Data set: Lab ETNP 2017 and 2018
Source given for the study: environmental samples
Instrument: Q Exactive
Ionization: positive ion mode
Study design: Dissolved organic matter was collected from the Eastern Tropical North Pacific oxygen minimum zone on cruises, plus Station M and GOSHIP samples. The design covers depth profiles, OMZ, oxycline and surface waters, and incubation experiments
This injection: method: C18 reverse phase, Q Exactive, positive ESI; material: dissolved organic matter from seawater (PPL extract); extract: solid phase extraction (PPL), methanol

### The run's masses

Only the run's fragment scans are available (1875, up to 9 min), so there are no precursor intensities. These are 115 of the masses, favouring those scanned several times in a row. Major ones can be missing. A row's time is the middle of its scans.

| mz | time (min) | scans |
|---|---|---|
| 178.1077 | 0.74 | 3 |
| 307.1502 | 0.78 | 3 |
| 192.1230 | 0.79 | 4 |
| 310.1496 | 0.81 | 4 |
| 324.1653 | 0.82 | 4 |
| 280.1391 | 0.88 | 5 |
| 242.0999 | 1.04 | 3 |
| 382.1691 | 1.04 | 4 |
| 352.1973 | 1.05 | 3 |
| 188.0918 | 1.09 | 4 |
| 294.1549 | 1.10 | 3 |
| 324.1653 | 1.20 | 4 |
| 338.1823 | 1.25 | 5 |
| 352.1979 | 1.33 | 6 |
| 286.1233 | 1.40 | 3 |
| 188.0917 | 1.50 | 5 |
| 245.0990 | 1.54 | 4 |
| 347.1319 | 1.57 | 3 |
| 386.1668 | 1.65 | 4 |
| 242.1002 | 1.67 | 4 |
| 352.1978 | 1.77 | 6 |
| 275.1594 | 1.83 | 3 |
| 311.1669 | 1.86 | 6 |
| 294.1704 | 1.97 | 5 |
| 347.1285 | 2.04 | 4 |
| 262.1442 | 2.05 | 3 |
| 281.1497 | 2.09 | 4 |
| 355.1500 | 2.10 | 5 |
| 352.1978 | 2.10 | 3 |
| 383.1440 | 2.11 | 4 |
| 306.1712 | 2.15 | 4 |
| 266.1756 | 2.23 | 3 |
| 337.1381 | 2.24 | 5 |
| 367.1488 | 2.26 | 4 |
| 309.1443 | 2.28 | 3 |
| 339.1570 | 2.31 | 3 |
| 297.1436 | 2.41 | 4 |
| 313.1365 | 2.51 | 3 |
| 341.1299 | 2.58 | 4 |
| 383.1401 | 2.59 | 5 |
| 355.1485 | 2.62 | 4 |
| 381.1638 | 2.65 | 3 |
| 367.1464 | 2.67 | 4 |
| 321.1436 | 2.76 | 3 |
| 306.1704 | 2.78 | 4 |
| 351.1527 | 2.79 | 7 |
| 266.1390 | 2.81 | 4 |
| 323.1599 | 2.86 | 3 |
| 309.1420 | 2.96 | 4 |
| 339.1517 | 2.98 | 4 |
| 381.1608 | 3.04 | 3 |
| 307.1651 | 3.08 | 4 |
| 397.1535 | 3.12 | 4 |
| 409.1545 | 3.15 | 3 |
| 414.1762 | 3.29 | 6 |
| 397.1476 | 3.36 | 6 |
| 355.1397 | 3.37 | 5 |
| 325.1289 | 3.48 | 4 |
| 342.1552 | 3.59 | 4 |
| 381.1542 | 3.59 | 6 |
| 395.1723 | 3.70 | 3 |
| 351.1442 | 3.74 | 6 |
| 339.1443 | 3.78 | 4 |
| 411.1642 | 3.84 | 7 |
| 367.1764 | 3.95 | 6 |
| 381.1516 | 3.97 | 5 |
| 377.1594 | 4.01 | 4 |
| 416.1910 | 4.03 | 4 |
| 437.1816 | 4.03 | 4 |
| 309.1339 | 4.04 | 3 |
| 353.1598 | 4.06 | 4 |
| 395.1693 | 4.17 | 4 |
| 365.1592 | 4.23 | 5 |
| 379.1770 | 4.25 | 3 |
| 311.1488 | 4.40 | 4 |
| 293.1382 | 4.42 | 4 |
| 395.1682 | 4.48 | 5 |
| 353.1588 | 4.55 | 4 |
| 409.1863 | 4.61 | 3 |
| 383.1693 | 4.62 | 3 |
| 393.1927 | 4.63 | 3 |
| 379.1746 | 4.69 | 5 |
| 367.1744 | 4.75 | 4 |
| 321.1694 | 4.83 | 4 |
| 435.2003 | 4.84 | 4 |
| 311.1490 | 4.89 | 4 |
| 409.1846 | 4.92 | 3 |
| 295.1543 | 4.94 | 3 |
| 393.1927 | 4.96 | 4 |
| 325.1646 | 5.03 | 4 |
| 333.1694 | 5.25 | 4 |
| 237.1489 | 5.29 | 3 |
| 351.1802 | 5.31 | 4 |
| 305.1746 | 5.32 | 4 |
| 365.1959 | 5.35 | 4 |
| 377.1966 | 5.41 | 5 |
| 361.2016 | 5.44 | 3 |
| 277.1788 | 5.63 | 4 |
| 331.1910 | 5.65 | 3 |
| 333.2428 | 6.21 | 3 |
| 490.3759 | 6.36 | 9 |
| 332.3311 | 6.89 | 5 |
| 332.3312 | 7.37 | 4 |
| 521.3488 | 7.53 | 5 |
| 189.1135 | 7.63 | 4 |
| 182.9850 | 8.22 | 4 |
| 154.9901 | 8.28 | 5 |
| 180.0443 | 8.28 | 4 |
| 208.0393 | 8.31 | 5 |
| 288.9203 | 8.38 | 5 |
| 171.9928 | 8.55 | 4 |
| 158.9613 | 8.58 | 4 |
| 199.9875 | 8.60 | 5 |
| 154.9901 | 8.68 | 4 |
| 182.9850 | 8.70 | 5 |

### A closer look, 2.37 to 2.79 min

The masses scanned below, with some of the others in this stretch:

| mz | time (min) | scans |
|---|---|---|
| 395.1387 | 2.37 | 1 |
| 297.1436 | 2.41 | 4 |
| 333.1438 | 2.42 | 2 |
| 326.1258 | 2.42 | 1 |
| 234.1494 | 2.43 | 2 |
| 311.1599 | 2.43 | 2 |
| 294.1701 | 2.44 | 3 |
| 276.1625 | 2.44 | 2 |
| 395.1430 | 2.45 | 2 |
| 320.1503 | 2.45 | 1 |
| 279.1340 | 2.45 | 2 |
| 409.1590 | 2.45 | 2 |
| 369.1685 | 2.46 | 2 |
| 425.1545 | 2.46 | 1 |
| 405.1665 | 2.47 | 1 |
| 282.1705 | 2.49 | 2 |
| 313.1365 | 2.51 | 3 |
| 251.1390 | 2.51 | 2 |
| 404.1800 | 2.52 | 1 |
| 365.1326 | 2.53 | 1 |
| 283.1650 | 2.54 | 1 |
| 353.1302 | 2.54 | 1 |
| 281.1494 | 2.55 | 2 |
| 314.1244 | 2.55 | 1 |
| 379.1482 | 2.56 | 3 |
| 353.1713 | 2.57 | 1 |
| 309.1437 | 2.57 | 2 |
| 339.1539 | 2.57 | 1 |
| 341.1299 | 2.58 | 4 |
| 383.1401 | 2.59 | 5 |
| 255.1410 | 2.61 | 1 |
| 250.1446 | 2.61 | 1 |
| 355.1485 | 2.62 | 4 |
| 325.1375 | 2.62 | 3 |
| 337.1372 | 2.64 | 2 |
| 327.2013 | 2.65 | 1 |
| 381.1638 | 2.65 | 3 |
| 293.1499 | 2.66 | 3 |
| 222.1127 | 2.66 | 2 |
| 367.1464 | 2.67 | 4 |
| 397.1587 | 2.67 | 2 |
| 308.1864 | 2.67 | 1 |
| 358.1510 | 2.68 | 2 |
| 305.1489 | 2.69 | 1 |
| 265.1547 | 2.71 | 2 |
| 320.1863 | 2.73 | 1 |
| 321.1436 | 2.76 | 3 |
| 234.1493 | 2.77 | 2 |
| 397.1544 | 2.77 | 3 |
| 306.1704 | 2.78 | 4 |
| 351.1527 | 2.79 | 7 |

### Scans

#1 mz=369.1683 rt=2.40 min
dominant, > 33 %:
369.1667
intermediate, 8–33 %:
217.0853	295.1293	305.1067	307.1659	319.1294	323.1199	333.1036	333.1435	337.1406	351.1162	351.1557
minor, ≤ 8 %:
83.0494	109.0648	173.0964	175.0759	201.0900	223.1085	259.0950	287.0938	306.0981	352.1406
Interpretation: Neutral losses: NH3 to 352.1406. By mass alone: 109.0648 C7H9O+, 83.0494 C5H7O+.

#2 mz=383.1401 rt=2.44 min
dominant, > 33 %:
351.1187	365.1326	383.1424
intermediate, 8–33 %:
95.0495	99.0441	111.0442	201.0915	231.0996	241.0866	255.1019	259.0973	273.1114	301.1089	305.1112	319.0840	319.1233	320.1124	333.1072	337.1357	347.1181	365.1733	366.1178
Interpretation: Likely calcium adduct ion: CaC12H29N3O6S+. Estimated probability 0.73.

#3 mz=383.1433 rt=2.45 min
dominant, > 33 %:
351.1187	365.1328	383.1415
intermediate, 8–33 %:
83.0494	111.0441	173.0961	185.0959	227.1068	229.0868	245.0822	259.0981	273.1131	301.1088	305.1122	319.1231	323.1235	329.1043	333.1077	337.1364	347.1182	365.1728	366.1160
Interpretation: Neutral losses: NH3 to 366.1160, H2O to 365.1328. By mass alone: 111.0441 C6H7O2+, 83.0494 C5H7O+.

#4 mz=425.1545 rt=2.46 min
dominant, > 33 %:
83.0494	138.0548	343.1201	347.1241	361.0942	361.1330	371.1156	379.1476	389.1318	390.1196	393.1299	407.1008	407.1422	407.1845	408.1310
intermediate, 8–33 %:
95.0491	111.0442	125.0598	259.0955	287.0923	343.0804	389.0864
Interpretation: By mass alone: 138.0548 C7H8NO2+, 125.0598 C7H9O2+, 111.0442 C6H7O2+, 95.0491 C6H7O+, 83.0494 C5H7O+.

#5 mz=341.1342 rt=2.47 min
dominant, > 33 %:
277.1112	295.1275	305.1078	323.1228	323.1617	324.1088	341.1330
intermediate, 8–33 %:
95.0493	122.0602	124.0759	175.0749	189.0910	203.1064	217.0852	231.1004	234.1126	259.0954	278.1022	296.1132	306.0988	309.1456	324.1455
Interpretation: Tentative composition C15H21N2O7+. Estimated probability 0.70.
Peak assignments: m/z 95.0493 C6H7O+ | m/z 122.0602 C7H8NO+ | m/z 124.0759 C7H10NO+ | m/z 175.0749 C11H11O2+ | m/z 189.0910 C12H13O2+ | m/z 203.1064 C13H15O2+ | m/z 217.0852 C13H13O3+ | m/z 234.1126 C13H16NO3+ | m/z 278.1022 C14H16NO5+ (CH5NO2 lost) | m/z 296.1132 C14H18NO6+ (CH3NO lost) | m/z 323.1228 C15H19N2O6+ (H2O lost) | m/z 324.1088 C15H18NO7+ (NH3 lost) | m/z 341.1330 C15H21N2O7+ precursor

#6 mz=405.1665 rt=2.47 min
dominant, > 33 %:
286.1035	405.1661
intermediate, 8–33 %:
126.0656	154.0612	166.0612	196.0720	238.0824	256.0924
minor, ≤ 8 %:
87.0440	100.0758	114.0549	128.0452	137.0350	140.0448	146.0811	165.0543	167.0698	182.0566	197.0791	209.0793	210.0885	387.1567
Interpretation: By mass alone: 154.0612 C6H8N3O2+, 146.0811 C6H12NO3+, 126.0656 C5H8N3O+, 100.0758 C5H10NO+.

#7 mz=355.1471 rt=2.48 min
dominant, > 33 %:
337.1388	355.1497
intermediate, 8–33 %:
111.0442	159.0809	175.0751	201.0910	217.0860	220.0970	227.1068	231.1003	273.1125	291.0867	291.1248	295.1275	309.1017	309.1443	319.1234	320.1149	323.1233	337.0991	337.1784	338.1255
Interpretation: Likely calcium adduct ion: CaC13H31O6S+. A better scan would help confirm this. Estimated probability 0.59.

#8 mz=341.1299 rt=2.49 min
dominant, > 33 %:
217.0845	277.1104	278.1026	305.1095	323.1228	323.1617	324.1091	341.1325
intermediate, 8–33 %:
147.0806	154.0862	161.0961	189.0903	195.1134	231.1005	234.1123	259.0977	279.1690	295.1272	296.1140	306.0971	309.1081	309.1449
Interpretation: Likely metal adduct ion. Estimated probability 0.56.

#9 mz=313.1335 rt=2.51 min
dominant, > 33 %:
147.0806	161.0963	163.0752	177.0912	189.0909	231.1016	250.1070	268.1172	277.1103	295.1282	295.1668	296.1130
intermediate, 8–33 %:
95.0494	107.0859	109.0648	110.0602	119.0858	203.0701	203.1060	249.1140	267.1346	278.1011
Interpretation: By mass alone: 119.0858 C9H11+, 110.0602 C6H8NO+, 109.0648 C7H9O+, 107.0859 C8H11+, 95.0494 C6H7O+.

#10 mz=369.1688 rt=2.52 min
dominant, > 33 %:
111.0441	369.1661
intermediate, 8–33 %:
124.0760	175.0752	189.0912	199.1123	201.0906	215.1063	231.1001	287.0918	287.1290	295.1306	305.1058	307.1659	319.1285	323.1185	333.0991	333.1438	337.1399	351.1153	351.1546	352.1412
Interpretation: Neutral losses: NH3 to 352.1412. By mass alone: 124.0760 C7H10NO+, 111.0441 C6H7O2+.

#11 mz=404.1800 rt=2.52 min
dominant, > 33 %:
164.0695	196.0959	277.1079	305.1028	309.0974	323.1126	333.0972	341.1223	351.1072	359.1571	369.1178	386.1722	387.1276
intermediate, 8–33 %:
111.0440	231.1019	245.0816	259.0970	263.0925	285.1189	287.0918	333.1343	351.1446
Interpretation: Likely metal adduct ion. Estimated probability 0.65.

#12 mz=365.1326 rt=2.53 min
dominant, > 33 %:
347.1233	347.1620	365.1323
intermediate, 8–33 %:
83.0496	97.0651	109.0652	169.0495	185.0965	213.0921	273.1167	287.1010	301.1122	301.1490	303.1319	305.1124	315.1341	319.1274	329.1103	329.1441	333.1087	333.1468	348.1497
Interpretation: Tentative composition C17H21N2O7+. A better scan would help confirm this. Estimated probability 0.64.
Peak assignments: m/z 83.0496 C5H7O+ | m/z 97.0651 C6H9O+ | m/z 109.0652 C7H9O+ | m/z 169.0495 C8H9O4+ | m/z 185.0965 C13H13O+ | m/z 287.1010 C12H17NO7+• | m/z 305.1124 C15H17N2O5+ (C2H4O2 lost) | m/z 333.1087 C16H17N2O6+ (CH4O lost) | m/z 347.1233 C17H19N2O6+ (H2O lost) | m/z 365.1323 C17H21N2O7+ precursor

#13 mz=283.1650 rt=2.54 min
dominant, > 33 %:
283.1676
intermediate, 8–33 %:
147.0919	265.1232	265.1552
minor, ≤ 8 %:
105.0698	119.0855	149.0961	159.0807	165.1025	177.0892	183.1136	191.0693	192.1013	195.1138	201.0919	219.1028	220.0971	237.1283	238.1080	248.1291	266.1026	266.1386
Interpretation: Neutral losses: H2O to 265.1552, H2O + NH3 to 248.1291, C2H7N to 238.1080, C3H9NO2 to 192.1013. By mass alone: 165.1025 C9H13N2O+, 149.0961 C10H13O+, 147.0919 C9H11N2+, 119.0855 C9H11+, 105.0698 C8H9+.

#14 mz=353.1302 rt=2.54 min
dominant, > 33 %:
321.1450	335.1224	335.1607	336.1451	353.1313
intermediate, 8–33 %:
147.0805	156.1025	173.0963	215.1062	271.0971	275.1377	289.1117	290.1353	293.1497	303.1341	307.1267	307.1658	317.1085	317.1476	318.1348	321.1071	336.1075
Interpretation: Likely calcium adduct ion: CaC16H26N2O2Cl+. Estimated probability 0.61.

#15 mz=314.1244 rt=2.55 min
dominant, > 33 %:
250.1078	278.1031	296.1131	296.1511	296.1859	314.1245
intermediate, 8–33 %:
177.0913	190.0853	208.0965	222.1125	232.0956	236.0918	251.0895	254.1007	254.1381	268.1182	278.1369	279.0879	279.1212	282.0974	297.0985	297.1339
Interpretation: Composition C14H20NO7+; not identified further. A better scan would help confirm this. Estimated probability 0.90.
Peak assignments: m/z 177.0913 C11H13O2+ | m/z 208.0965 C11H14NO3+ | m/z 222.1125 C12H16NO3+ (C2H4O4 lost) | m/z 236.0918 C12H14NO4+ (C2H6O3 lost) | m/z 250.1078 C13H16NO4+ (CH2O2 + H2O lost) | m/z 268.1182 C13H18NO5+ (CH2O2 lost) | m/z 278.1031 C14H16NO5+ (2 H2O lost) | m/z 282.0974 C13H16NO6+ (CH4O lost) | m/z 296.1131 C14H18NO6+ (H2O lost) | m/z 314.1245 C14H20NO7+ precursor

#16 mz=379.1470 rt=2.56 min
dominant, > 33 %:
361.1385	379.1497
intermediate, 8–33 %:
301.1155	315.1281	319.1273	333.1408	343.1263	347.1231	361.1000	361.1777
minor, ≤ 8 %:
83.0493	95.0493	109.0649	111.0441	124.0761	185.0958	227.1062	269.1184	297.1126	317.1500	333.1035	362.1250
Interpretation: Neutral losses: 2 H2O to 343.1263, CH2O2 to 333.1408. By mass alone: 124.0761 C7H10NO+, 111.0441 C6H7O2+, 109.0649 C7H9O+, 95.0493 C6H7O+, 83.0493 C5H7O+.

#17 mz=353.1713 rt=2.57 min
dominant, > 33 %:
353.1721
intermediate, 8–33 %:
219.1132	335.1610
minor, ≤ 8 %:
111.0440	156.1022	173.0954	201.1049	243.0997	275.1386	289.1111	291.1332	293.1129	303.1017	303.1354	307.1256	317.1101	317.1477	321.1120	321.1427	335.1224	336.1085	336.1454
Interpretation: Neutral losses: NH3 to 336.1454, H2O to 335.1610. By mass alone: 156.1022 C8H14NO2+, 111.0440 C6H7O2+.

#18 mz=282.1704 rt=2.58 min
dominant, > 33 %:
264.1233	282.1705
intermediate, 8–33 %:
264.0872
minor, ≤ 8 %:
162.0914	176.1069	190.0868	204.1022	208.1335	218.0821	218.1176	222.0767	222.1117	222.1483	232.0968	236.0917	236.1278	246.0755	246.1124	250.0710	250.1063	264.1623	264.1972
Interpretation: C15H24NO4+; most likely C15H23NO4 as [M+H]+. No structure assigned.

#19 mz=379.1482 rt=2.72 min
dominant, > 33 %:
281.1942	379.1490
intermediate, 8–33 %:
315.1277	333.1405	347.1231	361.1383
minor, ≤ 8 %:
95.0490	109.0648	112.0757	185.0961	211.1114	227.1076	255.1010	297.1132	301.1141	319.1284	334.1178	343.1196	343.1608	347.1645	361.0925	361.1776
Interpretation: Tentative composition C18H23N2O7+. A better scan would help confirm this.

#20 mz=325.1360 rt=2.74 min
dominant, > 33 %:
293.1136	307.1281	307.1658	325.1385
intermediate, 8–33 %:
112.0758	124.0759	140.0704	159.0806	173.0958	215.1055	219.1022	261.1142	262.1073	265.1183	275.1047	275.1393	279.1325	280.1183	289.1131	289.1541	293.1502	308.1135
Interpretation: Tentative composition C16H19F2N2O3+.

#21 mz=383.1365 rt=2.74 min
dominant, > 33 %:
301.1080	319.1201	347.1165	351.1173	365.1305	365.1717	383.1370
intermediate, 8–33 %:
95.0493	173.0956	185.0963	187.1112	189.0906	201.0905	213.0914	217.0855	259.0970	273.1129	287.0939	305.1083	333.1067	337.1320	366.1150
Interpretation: Neutral losses: 2 H2O to 347.1165, CH2O2 to 337.1320, CH2O2 + H2O to 319.1201. By mass alone: 95.0493 C6H7O+.

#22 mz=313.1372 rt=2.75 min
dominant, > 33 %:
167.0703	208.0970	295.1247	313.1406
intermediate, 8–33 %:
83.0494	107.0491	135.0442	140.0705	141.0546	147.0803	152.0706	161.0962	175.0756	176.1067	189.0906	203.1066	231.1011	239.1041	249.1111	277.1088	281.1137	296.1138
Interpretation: By mass alone: 141.0546 C7H9O3+, 140.0705 C7H10NO2+, 107.0491 C7H7O+, 83.0494 C5H7O+.

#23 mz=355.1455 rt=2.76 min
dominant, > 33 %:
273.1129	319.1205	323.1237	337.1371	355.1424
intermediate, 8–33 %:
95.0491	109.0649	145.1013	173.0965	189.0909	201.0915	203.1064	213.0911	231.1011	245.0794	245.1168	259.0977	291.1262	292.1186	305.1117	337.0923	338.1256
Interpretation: Likely calcium adduct ion: CaC13H31O6S+. Estimated probability 0.70.

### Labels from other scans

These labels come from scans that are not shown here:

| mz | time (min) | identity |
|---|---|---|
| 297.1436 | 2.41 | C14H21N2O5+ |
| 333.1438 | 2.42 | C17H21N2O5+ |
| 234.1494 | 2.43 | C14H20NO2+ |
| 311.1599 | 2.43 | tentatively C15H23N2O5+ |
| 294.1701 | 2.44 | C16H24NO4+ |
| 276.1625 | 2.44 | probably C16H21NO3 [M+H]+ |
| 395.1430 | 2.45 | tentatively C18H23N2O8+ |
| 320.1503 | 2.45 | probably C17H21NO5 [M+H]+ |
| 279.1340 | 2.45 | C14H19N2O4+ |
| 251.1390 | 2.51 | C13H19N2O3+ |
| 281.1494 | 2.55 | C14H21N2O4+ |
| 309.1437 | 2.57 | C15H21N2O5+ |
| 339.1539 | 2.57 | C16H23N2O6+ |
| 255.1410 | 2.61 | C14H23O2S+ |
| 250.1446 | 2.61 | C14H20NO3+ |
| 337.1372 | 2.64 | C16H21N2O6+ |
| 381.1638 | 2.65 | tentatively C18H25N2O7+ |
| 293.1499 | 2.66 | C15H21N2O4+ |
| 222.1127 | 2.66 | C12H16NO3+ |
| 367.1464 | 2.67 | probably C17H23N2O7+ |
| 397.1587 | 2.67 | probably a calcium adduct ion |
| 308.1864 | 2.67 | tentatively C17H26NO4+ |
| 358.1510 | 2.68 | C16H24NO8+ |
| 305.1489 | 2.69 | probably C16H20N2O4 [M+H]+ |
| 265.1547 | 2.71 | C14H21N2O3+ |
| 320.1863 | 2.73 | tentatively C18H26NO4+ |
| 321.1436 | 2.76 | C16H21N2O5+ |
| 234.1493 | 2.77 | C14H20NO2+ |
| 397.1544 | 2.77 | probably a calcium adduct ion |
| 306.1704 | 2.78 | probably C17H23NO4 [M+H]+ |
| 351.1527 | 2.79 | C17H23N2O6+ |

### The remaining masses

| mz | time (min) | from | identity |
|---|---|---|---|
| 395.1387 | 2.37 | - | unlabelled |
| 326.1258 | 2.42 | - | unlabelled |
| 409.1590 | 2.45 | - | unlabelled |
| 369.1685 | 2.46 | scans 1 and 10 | unlabelled |
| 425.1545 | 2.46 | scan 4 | unlabelled |
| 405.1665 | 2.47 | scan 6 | unlabelled |
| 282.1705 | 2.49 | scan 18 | probably C15H23NO4 [M+H]+ |
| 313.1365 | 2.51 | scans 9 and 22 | unlabelled |
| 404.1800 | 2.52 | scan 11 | probably a metal adduct ion |
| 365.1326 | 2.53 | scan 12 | tentatively C17H21N2O7+ |
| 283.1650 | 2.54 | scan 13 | unlabelled |
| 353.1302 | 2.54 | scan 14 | probably a calcium adduct ion |
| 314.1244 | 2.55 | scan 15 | probably C14H20NO7+ |
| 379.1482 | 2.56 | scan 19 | tentatively C18H23N2O7+ |
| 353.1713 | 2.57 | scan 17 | unlabelled |
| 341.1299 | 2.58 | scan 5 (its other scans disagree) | tentatively C15H21N2O7+ |
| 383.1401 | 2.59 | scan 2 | probably a calcium adduct ion |
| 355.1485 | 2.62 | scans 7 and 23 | probably a calcium adduct ion |
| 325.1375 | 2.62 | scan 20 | tentatively C16H19F2N2O3+ |
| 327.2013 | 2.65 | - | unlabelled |